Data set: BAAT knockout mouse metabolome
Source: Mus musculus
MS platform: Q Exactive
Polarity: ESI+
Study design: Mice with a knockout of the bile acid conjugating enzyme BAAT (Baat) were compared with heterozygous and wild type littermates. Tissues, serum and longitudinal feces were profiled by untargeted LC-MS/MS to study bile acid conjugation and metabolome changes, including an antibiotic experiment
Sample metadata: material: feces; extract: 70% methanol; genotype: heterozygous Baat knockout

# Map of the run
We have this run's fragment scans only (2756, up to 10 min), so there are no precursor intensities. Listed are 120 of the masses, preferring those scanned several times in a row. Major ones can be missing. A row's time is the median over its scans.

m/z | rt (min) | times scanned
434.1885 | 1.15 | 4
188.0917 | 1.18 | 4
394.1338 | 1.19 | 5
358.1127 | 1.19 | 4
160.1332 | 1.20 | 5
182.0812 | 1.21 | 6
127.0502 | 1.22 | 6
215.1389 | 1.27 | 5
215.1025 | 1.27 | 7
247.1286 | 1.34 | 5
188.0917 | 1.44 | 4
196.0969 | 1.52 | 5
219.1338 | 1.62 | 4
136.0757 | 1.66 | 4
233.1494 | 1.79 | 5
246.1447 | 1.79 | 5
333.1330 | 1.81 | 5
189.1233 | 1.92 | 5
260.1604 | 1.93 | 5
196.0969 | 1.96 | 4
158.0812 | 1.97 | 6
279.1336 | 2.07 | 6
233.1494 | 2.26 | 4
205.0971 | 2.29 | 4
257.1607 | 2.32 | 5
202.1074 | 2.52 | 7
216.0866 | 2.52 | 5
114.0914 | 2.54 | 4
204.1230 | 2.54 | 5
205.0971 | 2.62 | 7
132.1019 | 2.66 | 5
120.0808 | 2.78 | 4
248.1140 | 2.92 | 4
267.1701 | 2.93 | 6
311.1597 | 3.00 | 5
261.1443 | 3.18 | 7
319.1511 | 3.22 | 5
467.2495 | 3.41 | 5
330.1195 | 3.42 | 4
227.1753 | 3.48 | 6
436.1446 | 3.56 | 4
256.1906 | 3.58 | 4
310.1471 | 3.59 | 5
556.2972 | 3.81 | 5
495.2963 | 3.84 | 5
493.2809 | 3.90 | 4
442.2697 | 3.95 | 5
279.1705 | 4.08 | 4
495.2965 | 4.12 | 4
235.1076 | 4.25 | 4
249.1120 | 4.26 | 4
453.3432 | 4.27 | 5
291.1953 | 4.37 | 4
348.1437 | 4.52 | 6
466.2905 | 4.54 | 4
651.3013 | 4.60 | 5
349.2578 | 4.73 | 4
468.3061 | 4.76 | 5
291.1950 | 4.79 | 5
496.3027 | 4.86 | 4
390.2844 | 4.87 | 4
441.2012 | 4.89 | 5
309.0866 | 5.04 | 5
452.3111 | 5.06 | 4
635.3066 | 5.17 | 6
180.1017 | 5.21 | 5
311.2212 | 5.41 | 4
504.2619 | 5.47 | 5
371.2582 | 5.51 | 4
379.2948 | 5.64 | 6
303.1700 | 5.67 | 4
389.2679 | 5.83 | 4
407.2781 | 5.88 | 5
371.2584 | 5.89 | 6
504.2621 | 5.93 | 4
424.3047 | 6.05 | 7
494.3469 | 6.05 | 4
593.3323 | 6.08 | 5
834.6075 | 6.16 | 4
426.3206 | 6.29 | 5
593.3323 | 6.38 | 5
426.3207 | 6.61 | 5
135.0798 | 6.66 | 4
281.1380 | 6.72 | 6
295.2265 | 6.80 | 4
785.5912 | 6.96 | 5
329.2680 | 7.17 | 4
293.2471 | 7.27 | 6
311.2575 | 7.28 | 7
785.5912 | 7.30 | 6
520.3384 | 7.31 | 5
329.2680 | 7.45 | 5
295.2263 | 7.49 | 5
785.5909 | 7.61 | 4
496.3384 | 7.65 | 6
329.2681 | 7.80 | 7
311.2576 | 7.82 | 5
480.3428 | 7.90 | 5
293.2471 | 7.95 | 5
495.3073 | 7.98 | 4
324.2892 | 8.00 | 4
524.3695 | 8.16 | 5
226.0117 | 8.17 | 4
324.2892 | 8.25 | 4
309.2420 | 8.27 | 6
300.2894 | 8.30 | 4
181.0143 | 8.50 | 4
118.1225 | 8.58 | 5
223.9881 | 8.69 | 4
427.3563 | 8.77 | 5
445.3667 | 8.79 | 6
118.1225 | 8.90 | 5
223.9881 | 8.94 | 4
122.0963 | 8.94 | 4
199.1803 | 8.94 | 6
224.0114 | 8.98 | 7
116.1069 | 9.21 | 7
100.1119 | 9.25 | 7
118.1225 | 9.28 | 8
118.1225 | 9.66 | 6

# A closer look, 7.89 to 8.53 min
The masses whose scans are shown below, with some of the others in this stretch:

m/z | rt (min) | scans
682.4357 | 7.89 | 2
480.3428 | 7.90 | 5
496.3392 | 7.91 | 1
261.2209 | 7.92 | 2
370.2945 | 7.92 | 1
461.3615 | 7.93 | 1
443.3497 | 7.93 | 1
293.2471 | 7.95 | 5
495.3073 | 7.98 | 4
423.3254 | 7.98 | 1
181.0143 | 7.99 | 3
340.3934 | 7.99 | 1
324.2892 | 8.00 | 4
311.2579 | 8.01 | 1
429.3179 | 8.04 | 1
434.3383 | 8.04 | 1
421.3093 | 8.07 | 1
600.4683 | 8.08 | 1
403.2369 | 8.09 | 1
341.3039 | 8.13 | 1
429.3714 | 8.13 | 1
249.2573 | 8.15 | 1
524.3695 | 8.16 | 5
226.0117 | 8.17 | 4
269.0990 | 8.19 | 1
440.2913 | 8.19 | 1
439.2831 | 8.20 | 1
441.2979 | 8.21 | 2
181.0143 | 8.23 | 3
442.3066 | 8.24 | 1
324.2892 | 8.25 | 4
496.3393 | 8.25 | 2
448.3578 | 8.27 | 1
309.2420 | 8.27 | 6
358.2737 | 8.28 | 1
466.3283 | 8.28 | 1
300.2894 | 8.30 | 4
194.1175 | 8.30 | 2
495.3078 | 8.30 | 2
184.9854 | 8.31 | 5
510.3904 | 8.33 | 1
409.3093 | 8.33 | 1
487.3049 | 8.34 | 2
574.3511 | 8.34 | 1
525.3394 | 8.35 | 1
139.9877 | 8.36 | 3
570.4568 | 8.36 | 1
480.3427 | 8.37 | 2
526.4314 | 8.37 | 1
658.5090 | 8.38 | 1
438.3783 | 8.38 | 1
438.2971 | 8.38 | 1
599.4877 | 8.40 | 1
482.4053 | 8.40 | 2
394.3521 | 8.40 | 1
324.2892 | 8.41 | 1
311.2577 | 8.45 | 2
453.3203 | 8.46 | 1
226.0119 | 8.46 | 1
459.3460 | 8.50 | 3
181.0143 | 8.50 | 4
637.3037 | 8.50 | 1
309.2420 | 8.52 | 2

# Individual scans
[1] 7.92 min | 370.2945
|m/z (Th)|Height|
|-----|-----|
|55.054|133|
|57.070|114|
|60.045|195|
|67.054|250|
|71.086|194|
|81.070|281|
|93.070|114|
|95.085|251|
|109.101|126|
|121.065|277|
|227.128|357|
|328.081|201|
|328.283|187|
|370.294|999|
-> The ion is C21H40NO4+.
Peak formulas, by exact mass: 55.054 = C4H7+; 57.070 = C4H9+; 60.045 = C2H6NO+; 67.054 = C5H7+; 71.086 = C5H11+; 81.070 = C6H9+; 93.070 = C7H9+; 95.085 = C7H11+; 109.101 = C8H13+; 121.065 = C8H9O+; 227.128 = C12H19O4+ (loss of C9H21N); 328.283 = C19H38NO3+ (loss of C2H2O); 370.294 = C21H40NO4+ precursor

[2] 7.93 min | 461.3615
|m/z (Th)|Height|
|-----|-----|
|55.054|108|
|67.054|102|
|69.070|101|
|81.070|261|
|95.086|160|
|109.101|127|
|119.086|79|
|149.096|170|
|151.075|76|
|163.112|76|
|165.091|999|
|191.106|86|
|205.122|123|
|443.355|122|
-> The ion is C29H49O4+. Likely class: Prenol lipids.
Peak formulas, by exact mass: 55.054 = C4H7+; 67.054 = C5H7+; 69.070 = C5H9+; 81.070 = C6H9+; 95.086 = C7H11+; 109.101 = C8H13+; 119.086 = C9H11+; 149.096 = C10H13O+; 151.075 = C9H11O2+; 163.112 = C11H15O+; 165.091 = C10H13O2+; 191.106 = C12H15O2+; 205.122 = C13H17O2+

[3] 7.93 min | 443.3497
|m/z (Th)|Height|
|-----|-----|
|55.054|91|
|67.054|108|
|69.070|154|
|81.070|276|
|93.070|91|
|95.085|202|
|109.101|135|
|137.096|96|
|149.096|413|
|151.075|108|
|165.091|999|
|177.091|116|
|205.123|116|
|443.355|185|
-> The ion is C29H47O3+.
Structure candidates, most likely first: 0.14 13'-carboxy-alpha-tocopherol, Cc1c(C)c2c(c(C)c1O)CCC(C)(CCCC(C)CCCC(C)CCCC(C)C(=O)O)O2 as [M+H-H2O]+; 0.13 CC(C)=CCCC(C)=CCCC(C)=CCCC(C)(O)CCc1c(C)c(O)c(C)c(C)c1O as [M+H]+; 0.73 none of these
Peak formulas, by exact mass: 55.054 = C4H7+; 67.054 = C5H7+; 69.070 = C5H9+; 81.070 = C6H9+; 93.070 = C7H9+; 95.085 = C7H11+; 109.101 = C8H13+; 137.096 = C9H13O+; 149.096 = C10H13O+; 151.075 = C9H11O2+; 165.091 = C10H13O2+; 177.091 = C11H13O2+; 205.123 = C13H17O2+; 443.355 = C29H47O3+ precursor

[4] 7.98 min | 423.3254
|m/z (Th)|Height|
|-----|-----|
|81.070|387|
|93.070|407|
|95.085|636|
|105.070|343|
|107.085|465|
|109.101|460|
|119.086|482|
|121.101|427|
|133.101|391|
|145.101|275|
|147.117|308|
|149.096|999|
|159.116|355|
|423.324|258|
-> The ion is C29H43O2+.
Peak formulas, by exact mass: 81.070 = C6H9+; 93.070 = C7H9+; 95.085 = C7H11+; 105.070 = C8H9+; 107.085 = C8H11+; 109.101 = C8H13+; 119.086 = C9H11+; 121.101 = C9H13+; 133.101 = C10H13+; 145.101 = C11H13+; 147.117 = C11H15+; 149.096 = C10H13O+; 159.116 = C12H15+; 423.324 = C29H43O2+ precursor

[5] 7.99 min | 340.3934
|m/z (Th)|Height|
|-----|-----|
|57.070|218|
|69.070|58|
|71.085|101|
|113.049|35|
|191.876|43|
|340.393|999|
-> The ion is C23H50N+.
Peak formulas, by exact mass: 57.070 = C4H9+; 69.070 = C5H9+; 71.085 = C5H11+; 340.393 = C23H50N+ precursor

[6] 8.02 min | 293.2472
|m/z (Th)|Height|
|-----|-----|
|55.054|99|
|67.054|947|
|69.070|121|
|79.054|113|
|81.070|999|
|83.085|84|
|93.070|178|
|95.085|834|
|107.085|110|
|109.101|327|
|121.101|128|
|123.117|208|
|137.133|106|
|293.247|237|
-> A weak lead: FA 18:3 methyl ester, C19H32O2, [M+H]+.
Peak formulas, by exact mass: 55.054 = C4H7+; 67.054 = C5H7+; 69.070 = C5H9+; 79.054 = C6H7+; 81.070 = C6H9+; 83.085 = C6H11+; 93.070 = C7H9+; 95.085 = C7H11+ (loss of C12H22O2); 107.085 = C8H11+ (loss of C11H22O2); 109.101 = C8H13+ (loss of C11H20O2); 121.101 = C9H13+ (loss of C10H20O2); 123.117 = C9H15+ (loss of C10H18O2); 137.133 = C10H17+ (loss of C9H16O2); 293.247 = C19H33O2+ precursor

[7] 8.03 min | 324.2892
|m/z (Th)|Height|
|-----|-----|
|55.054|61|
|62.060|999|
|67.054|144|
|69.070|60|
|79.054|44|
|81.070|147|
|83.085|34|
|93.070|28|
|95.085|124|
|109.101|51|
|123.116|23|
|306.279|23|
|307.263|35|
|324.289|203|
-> [M+H]+ of NAE 18:2, C20H37NO2.
Peak formulas, by exact mass: 55.054 = C4H7+; 62.060 = C2H8NO+; 67.054 = C5H7+; 69.070 = C5H9+; 79.054 = C6H7+; 81.070 = C6H9+; 95.085 = C7H11+; 109.101 = C8H13+; 324.289 = C20H38NO2+ precursor

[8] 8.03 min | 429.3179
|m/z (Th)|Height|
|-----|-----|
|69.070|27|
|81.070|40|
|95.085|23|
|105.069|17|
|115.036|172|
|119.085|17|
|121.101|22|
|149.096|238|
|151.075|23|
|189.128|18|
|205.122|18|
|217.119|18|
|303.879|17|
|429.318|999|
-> Likely formula C22H46O6 ([M+Na]+, ion C22H46NaO6+).
Peak formulas, by exact mass: 69.070 = C5H9+; 81.070 = C6H9+; 95.085 = C7H11+; 105.069 = C8H9+; 115.036 = C3H8NaO3+; 119.085 = C9H11+; 121.101 = C9H13+; 149.096 = C10H13O+; 151.075 = C9H11O2+; 189.128 = C13H17O+; 429.318 = C22H46NaO6+ precursor

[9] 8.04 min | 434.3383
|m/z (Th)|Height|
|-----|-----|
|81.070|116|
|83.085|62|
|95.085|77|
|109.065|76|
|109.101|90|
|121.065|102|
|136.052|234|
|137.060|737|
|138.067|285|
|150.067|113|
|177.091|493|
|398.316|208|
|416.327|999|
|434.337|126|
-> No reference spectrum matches. Formula candidates: C25H44N3O3+, score 0.65. If right, neutral C25H43N3O3, [M+H]+. If C25H44N3O3+: assigned product ions: 416.327 C25H42N3O2+, 398.316 C25H40N3O+, 177.091 C11H13O2+, 137.060 C8H9O2+, 121.065 C8H9O+, 109.101 C8H13+, 109.065 C7H9O+, 95.085 C7H11+, 83.085 C6H11+, 81.070 C6H9+. Precursor loses H2O to 416.327.

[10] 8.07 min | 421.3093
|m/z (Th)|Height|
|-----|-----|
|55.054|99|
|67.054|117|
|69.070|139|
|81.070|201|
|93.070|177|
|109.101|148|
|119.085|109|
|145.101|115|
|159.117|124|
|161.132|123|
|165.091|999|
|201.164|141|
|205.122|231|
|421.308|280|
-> Best ion formula, uncertain: C29H41O2+.
Structure candidates, most likely first: 0.19 CC(C)=CCCC(C)=CC=CC(C)=CC=CC1(C)CCc2c(C)c(O)c(C)c(C)c2O1 as [M+H]+; 0.05 COc1cc(C)c(OC)c(CC=C(C)CC(O)C=C(C)CCC=C(C)C(O)CC=C(C)C)c1 as [M+H-2H2O]+ (in silico); 0.03 CC(=CCCC(C)=CCCC1(C)CCc2c(C)c(O)c(C)c(C)c2O1)CCC=C(CO)CO as [M+H-2H2O]+; 0.73 none of these
Peak formulas, by exact mass: 55.054 = C4H7+; 67.054 = C5H7+; 69.070 = C5H9+; 81.070 = C6H9+; 93.070 = C7H9+; 109.101 = C8H13+; 119.085 = C9H11+; 145.101 = C11H13+; 159.117 = C12H15+; 161.132 = C12H17+; 165.091 = C10H13O2+; 201.164 = C15H21+; 205.122 = C13H17O2+; 421.308 = C29H41O2+ precursor

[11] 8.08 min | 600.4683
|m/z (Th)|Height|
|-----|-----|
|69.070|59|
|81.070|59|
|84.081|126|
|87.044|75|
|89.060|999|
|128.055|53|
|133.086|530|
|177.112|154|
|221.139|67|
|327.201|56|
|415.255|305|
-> [M+NH4]+ of C30H62O10; probably Polidocanol, CCCCCCCCCCCCOCCOCCOCCOCCOCCOCCOCCOCCOCCO or a near isomer. Likely class: Organooxygen compounds.
Peak formulas, by exact mass: 69.070 = C5H9+; 81.070 = C6H9+; 87.044 = C4H7O2+; 89.060 = C4H9O2+; 133.086 = C6H13O3+; 177.112 = C8H17O4+; 221.139 = C10H21O5+; 327.201 = C14H31O8+; 415.255 = C18H39O10+ (loss of C12H27N)

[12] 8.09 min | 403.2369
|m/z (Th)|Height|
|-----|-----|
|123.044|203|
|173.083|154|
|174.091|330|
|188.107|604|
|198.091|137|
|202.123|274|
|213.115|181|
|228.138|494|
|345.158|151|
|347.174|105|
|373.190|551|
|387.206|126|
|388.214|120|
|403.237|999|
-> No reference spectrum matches. Formula candidates: C26H31N2O2+, score 0.77. If right, neutral C26H30N2O2, [M+H]+. If C26H31N2O2+: assigned product ions: 387.206 C25H27N2O2+, 373.190 C24H25N2O2+, 347.174 C22H23N2O2+, 228.138 C15H18NO+, 202.123 C13H16NO+, 198.091 C13H12NO+, 188.107 C12H14NO+, 174.091 C11H12NO+, 123.044 C7H7O2+. Precursor loses C4H8 to 347.174.

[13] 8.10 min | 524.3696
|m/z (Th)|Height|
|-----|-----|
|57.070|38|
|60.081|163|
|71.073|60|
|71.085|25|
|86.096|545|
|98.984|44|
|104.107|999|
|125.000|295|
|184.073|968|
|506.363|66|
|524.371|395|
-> Lipid: LPC 18:0 (C26H54NO7P, [M+H]+).
Peak formulas, by exact mass: 60.081 = C3H10N+; 86.096 = C5H12N+; 98.984 = H4O4P+; 104.107 = C5H14NO+; 125.000 = C2H6O4P+; 184.073 = C5H15NO4P+; 524.371 = C26H55NO7P+ precursor

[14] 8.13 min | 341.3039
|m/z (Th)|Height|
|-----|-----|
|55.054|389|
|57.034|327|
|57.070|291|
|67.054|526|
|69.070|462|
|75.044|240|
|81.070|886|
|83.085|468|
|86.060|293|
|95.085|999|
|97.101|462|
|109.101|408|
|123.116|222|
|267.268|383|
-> The ion is C21H41O3+.
Structure candidates for C21H40O3 [M+H]+, most likely first: 0.14 (2-heptadec-8-enyl-1,3-dioxolan-4-yl)methanol, CCCCCCCCC=CCCCCCCCC1OCC(CO)O1; 0.86 none of these
Peak formulas, by exact mass: 55.054 = C4H7+; 57.034 = C3H5O+; 57.070 = C4H9+; 67.054 = C5H7+; 69.070 = C5H9+; 75.044 = C3H7O2+; 81.070 = C6H9+; 83.085 = C6H11+; 95.085 = C7H11+; 97.101 = C7H13+; 109.101 = C8H13+; 123.116 = C9H15+; 267.268 = C18H35O+ (loss of C3H6O2)

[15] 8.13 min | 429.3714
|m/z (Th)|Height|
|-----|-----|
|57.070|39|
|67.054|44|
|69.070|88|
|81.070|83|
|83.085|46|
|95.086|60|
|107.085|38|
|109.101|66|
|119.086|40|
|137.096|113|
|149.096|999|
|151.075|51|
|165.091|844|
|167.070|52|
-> Likely formula C29H48O2 ([M+H]+, ion C29H49O2+).
Structure candidates for C29H48O2 [M+H]+, most likely first: 0.29 Cc1c(C)c2c(c(C)c1O)CCC(C)(C=CCC(C)CCCC(C)CCCC(C)C)O2; 0.03 CCCCCCCCCCCCCC=CCC1(C)CCc2c(C)c(O)c(C)c(C)c2O1; 0.03 C=C(C)C(CCC(C)CCCC(C)C)CCC1(C)CCc2c(C)c(O)c(C)c(C)c2O1; 0.65 none of these
Peak formulas, by exact mass: 67.054 = C5H7+; 69.070 = C5H9+; 81.070 = C6H9+; 83.085 = C6H11+; 95.086 = C7H11+; 109.101 = C8H13+; 119.086 = C9H11+; 137.096 = C9H13O+; 149.096 = C10H13O+; 151.075 = C9H11O2+; 165.091 = C10H13O2+

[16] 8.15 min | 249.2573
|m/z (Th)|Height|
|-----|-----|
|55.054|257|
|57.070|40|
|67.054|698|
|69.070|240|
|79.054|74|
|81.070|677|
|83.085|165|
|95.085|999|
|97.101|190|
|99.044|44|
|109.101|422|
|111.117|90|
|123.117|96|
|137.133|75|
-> The ion is C18H33+.
Peak formulas, by exact mass: 55.054 = C4H7+ (loss of C14H26); 67.054 = C5H7+ (loss of C13H26); 69.070 = C5H9+ (loss of C13H24); 79.054 = C6H7+ (loss of C12H26); 81.070 = C6H9+ (loss of C12H24); 83.085 = C6H11+ (loss of C12H22); 95.085 = C7H11+ (loss of C11H22); 97.101 = C7H13+ (loss of C11H20); 109.101 = C8H13+ (loss of C10H20); 111.117 = C8H15+ (loss of C10H18); 123.117 = C9H15+ (loss of C9H18); 137.133 = C10H17+ (loss of C8H16)

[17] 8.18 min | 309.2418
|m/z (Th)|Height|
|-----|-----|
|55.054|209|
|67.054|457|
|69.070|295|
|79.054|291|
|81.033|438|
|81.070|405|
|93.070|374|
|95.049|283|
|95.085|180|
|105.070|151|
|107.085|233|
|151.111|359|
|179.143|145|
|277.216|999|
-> A weak lead: FA 18:3;O methyl ester, C19H32O3, [M+H]+.
Peak formulas, by exact mass: 55.054 = C4H7+; 67.054 = C5H7+; 69.070 = C5H9+; 79.054 = C6H7+; 81.033 = C5H5O+; 81.070 = C6H9+; 93.070 = C7H9+; 95.049 = C6H7O+; 95.085 = C7H11+; 105.070 = C8H9+; 107.085 = C8H11+; 151.111 = C10H15O+ (loss of C9H18O2); 179.143 = C12H19O+ (loss of C7H14O2); 277.216 = C18H29O2+ (loss of CH4O)

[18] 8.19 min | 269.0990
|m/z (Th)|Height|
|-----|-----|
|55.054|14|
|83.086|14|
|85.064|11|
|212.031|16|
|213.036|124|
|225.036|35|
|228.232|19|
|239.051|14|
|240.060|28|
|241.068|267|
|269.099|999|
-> Tentative: 2,4-Diethyl-thioxanthen-9-one (C17H16OS, [M+H]+), CCc1cc(CC)c2sc3ccccc3c(=O)c2c1, or a close isomer.
Peak formulas, by exact mass: 213.036 = C13H9OS+ (loss of C4H8); 225.036 = C14H9OS+ (loss of C3H8); 240.060 = C15H12OS+•; 241.068 = C15H13OS+ (loss of C2H4); 269.099 = C17H17OS+ precursor

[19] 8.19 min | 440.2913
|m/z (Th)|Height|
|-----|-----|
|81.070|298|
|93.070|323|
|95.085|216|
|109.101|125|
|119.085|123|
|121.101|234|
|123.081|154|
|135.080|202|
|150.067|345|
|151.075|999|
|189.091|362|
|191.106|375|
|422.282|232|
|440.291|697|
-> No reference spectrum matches. Formula candidates: C24H43NO4P+, score 0.79; C26H38N3O3+, score 0.19. If right, neutral C24H42NO4P, [M+H]+. If C24H43NO4P+: fragments: 422.282 C24H41NO3P+, 135.080 C9H11O+, 123.081 C8H11O+, 121.101 C9H13+, 119.085 C9H11+, 109.101 C8H13+, 95.085 C7H11+, 93.070 C7H9+, 81.070 C6H9+. Precursor loses H2O to 422.282.

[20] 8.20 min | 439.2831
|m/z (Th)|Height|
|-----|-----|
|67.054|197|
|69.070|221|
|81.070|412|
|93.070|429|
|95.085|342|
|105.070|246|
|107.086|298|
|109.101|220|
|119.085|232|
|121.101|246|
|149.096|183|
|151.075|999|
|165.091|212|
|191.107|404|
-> Best ion formula, uncertain: C28H39O4+.
Peak formulas, by exact mass: 67.054 = C5H7+; 69.070 = C5H9+; 81.070 = C6H9+; 93.070 = C7H9+; 95.085 = C7H11+; 105.070 = C8H9+; 107.086 = C8H11+; 109.101 = C8H13+; 119.085 = C9H11+; 121.101 = C9H13+; 149.096 = C10H13O+; 151.075 = C9H11O2+; 165.091 = C10H13O2+; 191.107 = C12H15O2+

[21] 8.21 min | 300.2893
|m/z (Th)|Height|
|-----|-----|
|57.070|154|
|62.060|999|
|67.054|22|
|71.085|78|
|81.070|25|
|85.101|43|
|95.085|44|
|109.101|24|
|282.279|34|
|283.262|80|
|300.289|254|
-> Neutral formula C18H37NO2 ([M+H]+); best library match Palmitoylethanolamide, SMILES CCCCCCCCCCCCCCCC(=O)NCCO. The spectrum does not place double bonds or branches.
Peak formulas, by exact mass: 57.070 = C4H9+; 62.060 = C2H8NO+; 67.054 = C5H7+; 71.085 = C5H11+; 81.070 = C6H9+; 85.101 = C6H13+; 95.085 = C7H11+; 109.101 = C8H13+; 282.279 = C18H36NO+ (loss of H2O); 283.262 = C18H35O2+ (loss of NH3); 300.289 = C18H38NO2+ precursor

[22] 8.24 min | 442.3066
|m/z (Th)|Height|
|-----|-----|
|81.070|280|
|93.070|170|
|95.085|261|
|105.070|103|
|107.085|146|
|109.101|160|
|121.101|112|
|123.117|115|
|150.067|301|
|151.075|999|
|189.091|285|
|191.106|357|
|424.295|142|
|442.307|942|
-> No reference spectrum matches. Formula candidates: C24H45NO4P+, score 0.51; C26H40N3O3+, score 0.18. If right, neutral C24H44NO4P, [M+H]+. If C24H45NO4P+: peaks explained: 123.117 C9H15+, 121.101 C9H13+, 109.101 C8H13+, 107.085 C8H11+, 105.070 C8H9+, 95.085 C7H11+, 93.070 C7H9+, 81.070 C6H9+. Precursor loses H2O to 424.295.

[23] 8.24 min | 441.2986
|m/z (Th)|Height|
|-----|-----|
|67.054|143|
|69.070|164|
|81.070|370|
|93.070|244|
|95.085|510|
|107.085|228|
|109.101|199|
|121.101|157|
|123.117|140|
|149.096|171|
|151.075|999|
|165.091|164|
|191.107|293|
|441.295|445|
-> Best ion formula, uncertain: C28H41O4+.
Structure candidates for C28H40O4 [M+H]+, most likely first: 0.33 13'-carboxy-gamma-tocotrienol, CC(=CCCC(C)=CCCC1(C)CCc2cc(O)c(C)c(C)c2O1)CCC=C(C)C(=O)O; 0.05 CC(=CCCC1(C)CCc2cc(O)cc(C)c2O1)CCC=C(C)CC(C)C=C(C)C(=O)O; 0.03 CC(=CCCC(C)=CCCC1(C)CCc2c(C)c(O)cc(C)c2O1)CCC=C(C)C(=O)O; 0.59 none of these
Peak formulas, by exact mass: 67.054 = C5H7+; 69.070 = C5H9+; 81.070 = C6H9+; 93.070 = C7H9+; 95.085 = C7H11+; 107.085 = C8H11+; 109.101 = C8H13+; 121.101 = C9H13+; 123.117 = C9H15+; 149.096 = C10H13O+; 151.075 = C9H11O2+; 165.091 = C10H13O2+; 191.107 = C12H15O2+; 441.295 = C28H41O4+ precursor

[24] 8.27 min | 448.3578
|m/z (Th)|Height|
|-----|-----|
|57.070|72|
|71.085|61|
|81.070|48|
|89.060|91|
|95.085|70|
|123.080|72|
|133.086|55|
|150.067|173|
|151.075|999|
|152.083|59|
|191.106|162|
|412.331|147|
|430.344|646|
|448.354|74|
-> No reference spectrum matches. No formula scored well. Fragments with one fitting formula: 133.086 C6H13O3+, 123.080 C8H11O+, 95.085 C7H11+, 89.060 C4H9O2+, 71.085 C5H11+, 57.070 C4H9+.

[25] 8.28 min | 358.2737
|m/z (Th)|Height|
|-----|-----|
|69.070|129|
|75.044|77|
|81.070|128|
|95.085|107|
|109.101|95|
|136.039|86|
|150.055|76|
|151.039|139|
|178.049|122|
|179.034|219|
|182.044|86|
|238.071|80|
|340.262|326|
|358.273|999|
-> The ion is C23H36NO2+. A better scan would help confirm this.
Structure candidates for C23H35NO2 [M+H]+, most likely first: 0.20 Anandin A, CC(C)C(C)C=CC(C)C1CCC2C3=CC(=O)N(CCO)C3=CCC21C; 0.80 none of these
Peak formulas, by exact mass: 69.070 = C5H9+; 75.044 = C3H7O2+; 81.070 = C6H9+; 95.085 = C7H11+; 109.101 = C8H13+; 136.039 = C7H6NO2+; 150.055 = C8H8NO2+; 340.262 = C23H34NO+ (loss of H2O); 358.273 = C23H36NO2+ precursor

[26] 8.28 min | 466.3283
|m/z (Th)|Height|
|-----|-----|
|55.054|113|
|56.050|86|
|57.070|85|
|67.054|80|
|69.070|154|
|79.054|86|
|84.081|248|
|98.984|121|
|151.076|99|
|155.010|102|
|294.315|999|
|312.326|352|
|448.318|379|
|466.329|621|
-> Likely formula C23H48NO6P ([M+H]+, ion C23H49NO6P+).
Peak formulas, by exact mass: 55.054 = C4H7+; 56.050 = C3H6N+; 57.070 = C4H9+; 67.054 = C5H7+; 69.070 = C5H9+; 79.054 = C6H7+; 84.081 = C5H10N+; 98.984 = H4O4P+; 151.076 = C9H11O2+; 155.010 = C3H8O5P+; 294.315 = C20H40N+ (loss of C3H9O6P); 312.326 = C20H42NO+ (loss of C3H7O5P); 448.318 = C23H47NO5P+ (loss of H2O); 466.329 = C23H49NO6P+ precursor

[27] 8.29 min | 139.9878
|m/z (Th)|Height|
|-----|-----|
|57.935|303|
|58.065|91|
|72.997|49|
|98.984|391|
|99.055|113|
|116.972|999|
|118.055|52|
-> Reads as inorganic or metal-containing ion. A better scan would help confirm this.

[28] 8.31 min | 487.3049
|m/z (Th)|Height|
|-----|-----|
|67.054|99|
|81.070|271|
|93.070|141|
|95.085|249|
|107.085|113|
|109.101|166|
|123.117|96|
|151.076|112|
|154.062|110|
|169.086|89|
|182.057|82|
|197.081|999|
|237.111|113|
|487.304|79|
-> The ion is C29H43O6+.
Peak formulas, by exact mass: 67.054 = C5H7+; 81.070 = C6H9+; 93.070 = C7H9+; 95.085 = C7H11+; 107.085 = C8H11+; 109.101 = C8H13+; 123.117 = C9H15+; 151.076 = C9H11O2+; 154.062 = C8H10O3+•; 169.086 = C9H13O3+; 197.081 = C10H13O4+; 237.111 = C13H17O4+; 487.304 = C29H43O6+ precursor

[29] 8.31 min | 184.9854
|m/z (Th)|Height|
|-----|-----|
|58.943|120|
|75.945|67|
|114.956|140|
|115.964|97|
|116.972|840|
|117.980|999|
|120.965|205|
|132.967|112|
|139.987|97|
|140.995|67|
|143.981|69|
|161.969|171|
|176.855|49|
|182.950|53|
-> Reads as inorganic or metal-containing ion.

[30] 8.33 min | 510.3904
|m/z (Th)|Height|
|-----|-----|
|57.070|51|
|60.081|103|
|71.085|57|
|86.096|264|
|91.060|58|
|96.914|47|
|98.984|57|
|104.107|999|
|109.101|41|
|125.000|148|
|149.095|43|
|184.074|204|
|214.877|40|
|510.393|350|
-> Likely formula C26H56NO6P ([M+H]+, ion C26H57NO6P+).
Peak formulas, by exact mass: 57.070 = C4H9+; 60.081 = C3H10N+; 71.085 = C5H11+; 86.096 = C5H12N+; 98.984 = H4O4P+; 104.107 = C5H14NO+; 109.101 = C8H13+; 125.000 = C2H6O4P+; 149.095 = C10H13O+; 184.074 = C5H15NO4P+; 510.393 = C26H57NO6P+ precursor

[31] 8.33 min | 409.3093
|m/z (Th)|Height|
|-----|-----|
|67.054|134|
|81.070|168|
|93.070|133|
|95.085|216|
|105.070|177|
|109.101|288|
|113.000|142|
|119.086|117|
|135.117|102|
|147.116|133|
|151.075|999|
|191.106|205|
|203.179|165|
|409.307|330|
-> The ion is C28H41O2+.
Peak formulas, by exact mass: 67.054 = C5H7+; 81.070 = C6H9+; 93.070 = C7H9+; 95.085 = C7H11+; 105.070 = C8H9+; 109.101 = C8H13+; 119.086 = C9H11+; 135.117 = C10H15+; 147.116 = C11H15+; 151.075 = C9H11O2+; 191.106 = C12H15O2+; 203.179 = C15H23+; 409.307 = C28H41O2+ precursor

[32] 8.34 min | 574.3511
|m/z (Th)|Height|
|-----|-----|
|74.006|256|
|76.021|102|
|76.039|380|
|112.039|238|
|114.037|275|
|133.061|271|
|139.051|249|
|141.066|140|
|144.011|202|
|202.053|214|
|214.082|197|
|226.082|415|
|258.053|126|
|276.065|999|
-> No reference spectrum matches. No formula scored well. Fragments with one fitting formula: 141.066 C6H9N2O2+, 139.051 C6H7N2O2+, 112.039 C5H6NO2+, 76.039 C2H6NO2+.

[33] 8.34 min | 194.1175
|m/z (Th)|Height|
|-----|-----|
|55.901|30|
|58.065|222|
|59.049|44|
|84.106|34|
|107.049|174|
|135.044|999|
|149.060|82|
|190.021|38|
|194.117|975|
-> Tentatively (4-carboxyphenyl)methyl-trimethylazanium, C[N+](C)(C)Cc1ccc(C(=O)O)cc1 (C11H16NO2, [M]+).
Structure candidates for C11H16NO2 [M]+, most likely first: 0.57 (4-carboxyphenyl)methyl-trimethylazanium, C[N+](C)(C)Cc1ccc(C(=O)O)cc1; 0.06 (3-carboxyphenyl)methyl-trimethylazanium, C[N+](C)(C)Cc1cccc(C(=O)O)c1; 0.37 none of these
Peak formulas, by exact mass: 58.065 = C3H8N+ (loss of C8H8O2); 59.049 = C3H7O+ (loss of C8H9NO); 107.049 = C7H7O+ (loss of C4H9NO); 135.044 = C8H7O2+ (loss of C3H9N); 149.060 = C9H9O2+ (loss of C2H7N); 194.117 = C11H16NO2+ precursor

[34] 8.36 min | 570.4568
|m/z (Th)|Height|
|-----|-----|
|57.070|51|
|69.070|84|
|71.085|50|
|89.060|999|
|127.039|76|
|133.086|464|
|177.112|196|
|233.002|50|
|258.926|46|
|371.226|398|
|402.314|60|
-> Likely formula C29H60O9 ([M+NH4]+, ion C29H64NO9+). Likely class: Organooxygen compounds.
Structure candidates for C29H60O9 [M+NH4]+, most likely first: 0.26 CCCCCCCCCCCC(C)OCCOCCOCCOCCOCCOCCOCCOCCO; 0.14 CCCCCCCCCCCCCOCCOCCOCCOCCOCCOCCOCCOCCO; 0.04 CCCCCCCCCCC(CC)OCCOCCOCCOCCOCCOCCOCCOCCO (in silico); 0.03 CCCCCCC(CCCCCC)OCCOCCOCCOCCOCCOCCOCCOCCO (in silico); 0.53 none of these
Peak formulas, by exact mass: 57.070 = C4H9+; 69.070 = C5H9+; 71.085 = C5H11+; 89.060 = C4H9O2+; 127.039 = C6H7O3+; 133.086 = C6H13O3+; 177.112 = C8H17O4+; 371.226 = C16H35O9+ (loss of C13H29N)

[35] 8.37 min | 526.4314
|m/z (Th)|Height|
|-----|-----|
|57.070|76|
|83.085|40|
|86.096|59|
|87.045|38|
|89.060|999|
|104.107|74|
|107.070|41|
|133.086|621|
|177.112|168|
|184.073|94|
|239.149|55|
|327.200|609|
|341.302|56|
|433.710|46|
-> Likely formula C27H56O8 ([M+NH4]+, ion C27H60NO8+).
Structure candidates for C27H56O8 [M+NH4]+, most likely first: 0.19 CCCCCCCCCCCCCOCCOCCOCCOCCOCCOCCOCCO; 0.10 CCCCCCCCCCCC(C)OCCOCCOCCOCCOCCOCCOCCO (in silico); 0.71 none of these
Peak formulas, by exact mass: 57.070 = C4H9+; 83.085 = C6H11+; 107.070 = C4H11O3+; 239.149 = C10H23O6+; 327.200 = C14H31O8+ (loss of C13H29N)

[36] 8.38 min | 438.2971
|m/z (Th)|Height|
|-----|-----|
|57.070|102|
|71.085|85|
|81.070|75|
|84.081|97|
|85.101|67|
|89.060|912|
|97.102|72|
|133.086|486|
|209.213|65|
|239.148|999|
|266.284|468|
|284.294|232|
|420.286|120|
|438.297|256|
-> Tentative: LPE O-16:1 (C21H44NO6P, [M+H]+).
Peak formulas, by exact mass: 85.101 = C6H13+; 266.284 = C18H36N+ (loss of C3H9O6P); 284.294 = C18H38NO+ (loss of C3H7O5P); 438.297 = C21H45NO6P+ precursor

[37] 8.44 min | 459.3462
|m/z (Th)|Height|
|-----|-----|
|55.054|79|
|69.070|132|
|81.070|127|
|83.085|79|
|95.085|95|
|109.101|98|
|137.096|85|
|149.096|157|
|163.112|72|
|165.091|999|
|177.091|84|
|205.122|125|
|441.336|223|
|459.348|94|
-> The ion is C29H47O4+.
Peak formulas, by exact mass: 55.054 = C4H7+; 69.070 = C5H9+; 81.070 = C6H9+; 83.085 = C6H11+; 95.085 = C7H11+; 109.101 = C8H13+; 137.096 = C9H13O+; 149.096 = C10H13O+; 163.112 = C11H15O+; 165.091 = C10H13O2+; 177.091 = C11H13O2+; 205.122 = C13H17O2+; 441.336 = C29H45O3+ (loss of H2O); 459.348 = C29H47O4+ precursor

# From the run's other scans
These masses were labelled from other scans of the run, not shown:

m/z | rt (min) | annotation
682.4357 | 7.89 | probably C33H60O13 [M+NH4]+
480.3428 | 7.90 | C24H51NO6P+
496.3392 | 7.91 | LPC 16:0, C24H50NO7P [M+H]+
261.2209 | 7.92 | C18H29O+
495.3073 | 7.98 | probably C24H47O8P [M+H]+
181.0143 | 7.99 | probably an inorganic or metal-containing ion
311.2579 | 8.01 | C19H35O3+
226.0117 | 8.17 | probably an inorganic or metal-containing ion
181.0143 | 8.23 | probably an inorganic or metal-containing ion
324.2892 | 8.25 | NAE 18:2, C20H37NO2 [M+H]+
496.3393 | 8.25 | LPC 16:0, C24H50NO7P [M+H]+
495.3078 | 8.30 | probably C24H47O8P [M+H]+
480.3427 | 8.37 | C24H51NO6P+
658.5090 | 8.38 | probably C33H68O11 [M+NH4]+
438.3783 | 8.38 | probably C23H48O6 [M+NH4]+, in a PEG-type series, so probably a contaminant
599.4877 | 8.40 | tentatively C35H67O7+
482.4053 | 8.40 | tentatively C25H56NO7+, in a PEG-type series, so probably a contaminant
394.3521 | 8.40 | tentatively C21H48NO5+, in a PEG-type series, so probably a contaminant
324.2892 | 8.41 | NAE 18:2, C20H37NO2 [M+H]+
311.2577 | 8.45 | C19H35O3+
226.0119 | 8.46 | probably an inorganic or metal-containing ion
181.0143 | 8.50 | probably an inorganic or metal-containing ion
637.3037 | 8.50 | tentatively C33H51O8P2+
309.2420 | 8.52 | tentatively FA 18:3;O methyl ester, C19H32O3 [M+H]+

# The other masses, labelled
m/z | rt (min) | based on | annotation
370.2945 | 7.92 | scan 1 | C21H40NO4+
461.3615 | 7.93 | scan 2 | C29H49O4+
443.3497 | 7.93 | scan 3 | C29H47O3+
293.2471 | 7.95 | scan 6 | tentatively FA 18:3 methyl ester, C19H32O2 [M+H]+
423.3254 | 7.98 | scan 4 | C29H43O2+
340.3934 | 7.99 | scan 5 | C23H50N+
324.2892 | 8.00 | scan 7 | NAE 18:2, C20H37NO2 [M+H]+
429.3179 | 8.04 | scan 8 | probably C22H46O6 [M+Na]+
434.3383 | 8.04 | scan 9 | no label
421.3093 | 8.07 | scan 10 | tentatively C29H41O2+
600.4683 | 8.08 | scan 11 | likely Polidocanol or an isomer, C30H62O10 [M+NH4]+, usually a lab contaminant
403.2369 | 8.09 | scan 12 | no label
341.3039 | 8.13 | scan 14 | C21H41O3+
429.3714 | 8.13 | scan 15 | probably C29H48O2 [M+H]+
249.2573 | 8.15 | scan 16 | C18H33+
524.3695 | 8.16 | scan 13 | LPC 18:0, C26H54NO7P [M+H]+
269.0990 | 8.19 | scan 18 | tentatively 2,4-Diethyl-thioxanthen-9-one or an isomer, C17H16OS [M+H]+, usually a lab contaminant
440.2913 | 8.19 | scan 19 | no label
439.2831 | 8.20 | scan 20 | tentatively C28H39O4+
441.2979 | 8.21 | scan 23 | tentatively C28H41O4+
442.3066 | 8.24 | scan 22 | no label
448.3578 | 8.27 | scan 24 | no label
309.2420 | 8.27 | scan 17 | tentatively FA 18:3;O methyl ester, C19H32O3 [M+H]+
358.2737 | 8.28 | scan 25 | probably C23H36NO2+
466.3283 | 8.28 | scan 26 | probably C23H48NO6P [M+H]+
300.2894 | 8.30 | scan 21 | putatively Palmitoylethanolamide or an isomer, C18H37NO2 [M+H]+
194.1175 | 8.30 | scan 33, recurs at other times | tentatively (4-carboxyphenyl)methyl-trimethylazanium, C11H16NO2 [M]+, usually a lab contaminant (perhaps background, or a peak's tail)
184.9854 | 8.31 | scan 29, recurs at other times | probably an inorganic or metal-containing ion (perhaps background, or a peak's tail)
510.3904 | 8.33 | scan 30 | probably C26H56NO6P [M+H]+
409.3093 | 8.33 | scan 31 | C28H41O2+
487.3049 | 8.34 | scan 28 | C29H43O6+
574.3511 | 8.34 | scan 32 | no label
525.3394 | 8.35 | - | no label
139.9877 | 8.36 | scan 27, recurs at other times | probably an inorganic or metal-containing ion (perhaps background, or a peak's tail)
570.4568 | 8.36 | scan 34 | probably C29H60O9 [M+NH4]+, in a PEG-type series, so probably a contaminant
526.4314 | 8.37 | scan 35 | probably C27H56O8 [M+NH4]+, in a PEG-type series, so probably a contaminant
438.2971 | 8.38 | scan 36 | tentatively LPE O-16:1 or an isomer, C21H44NO6P [M+H]+
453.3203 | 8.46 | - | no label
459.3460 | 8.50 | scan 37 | C29H47O4+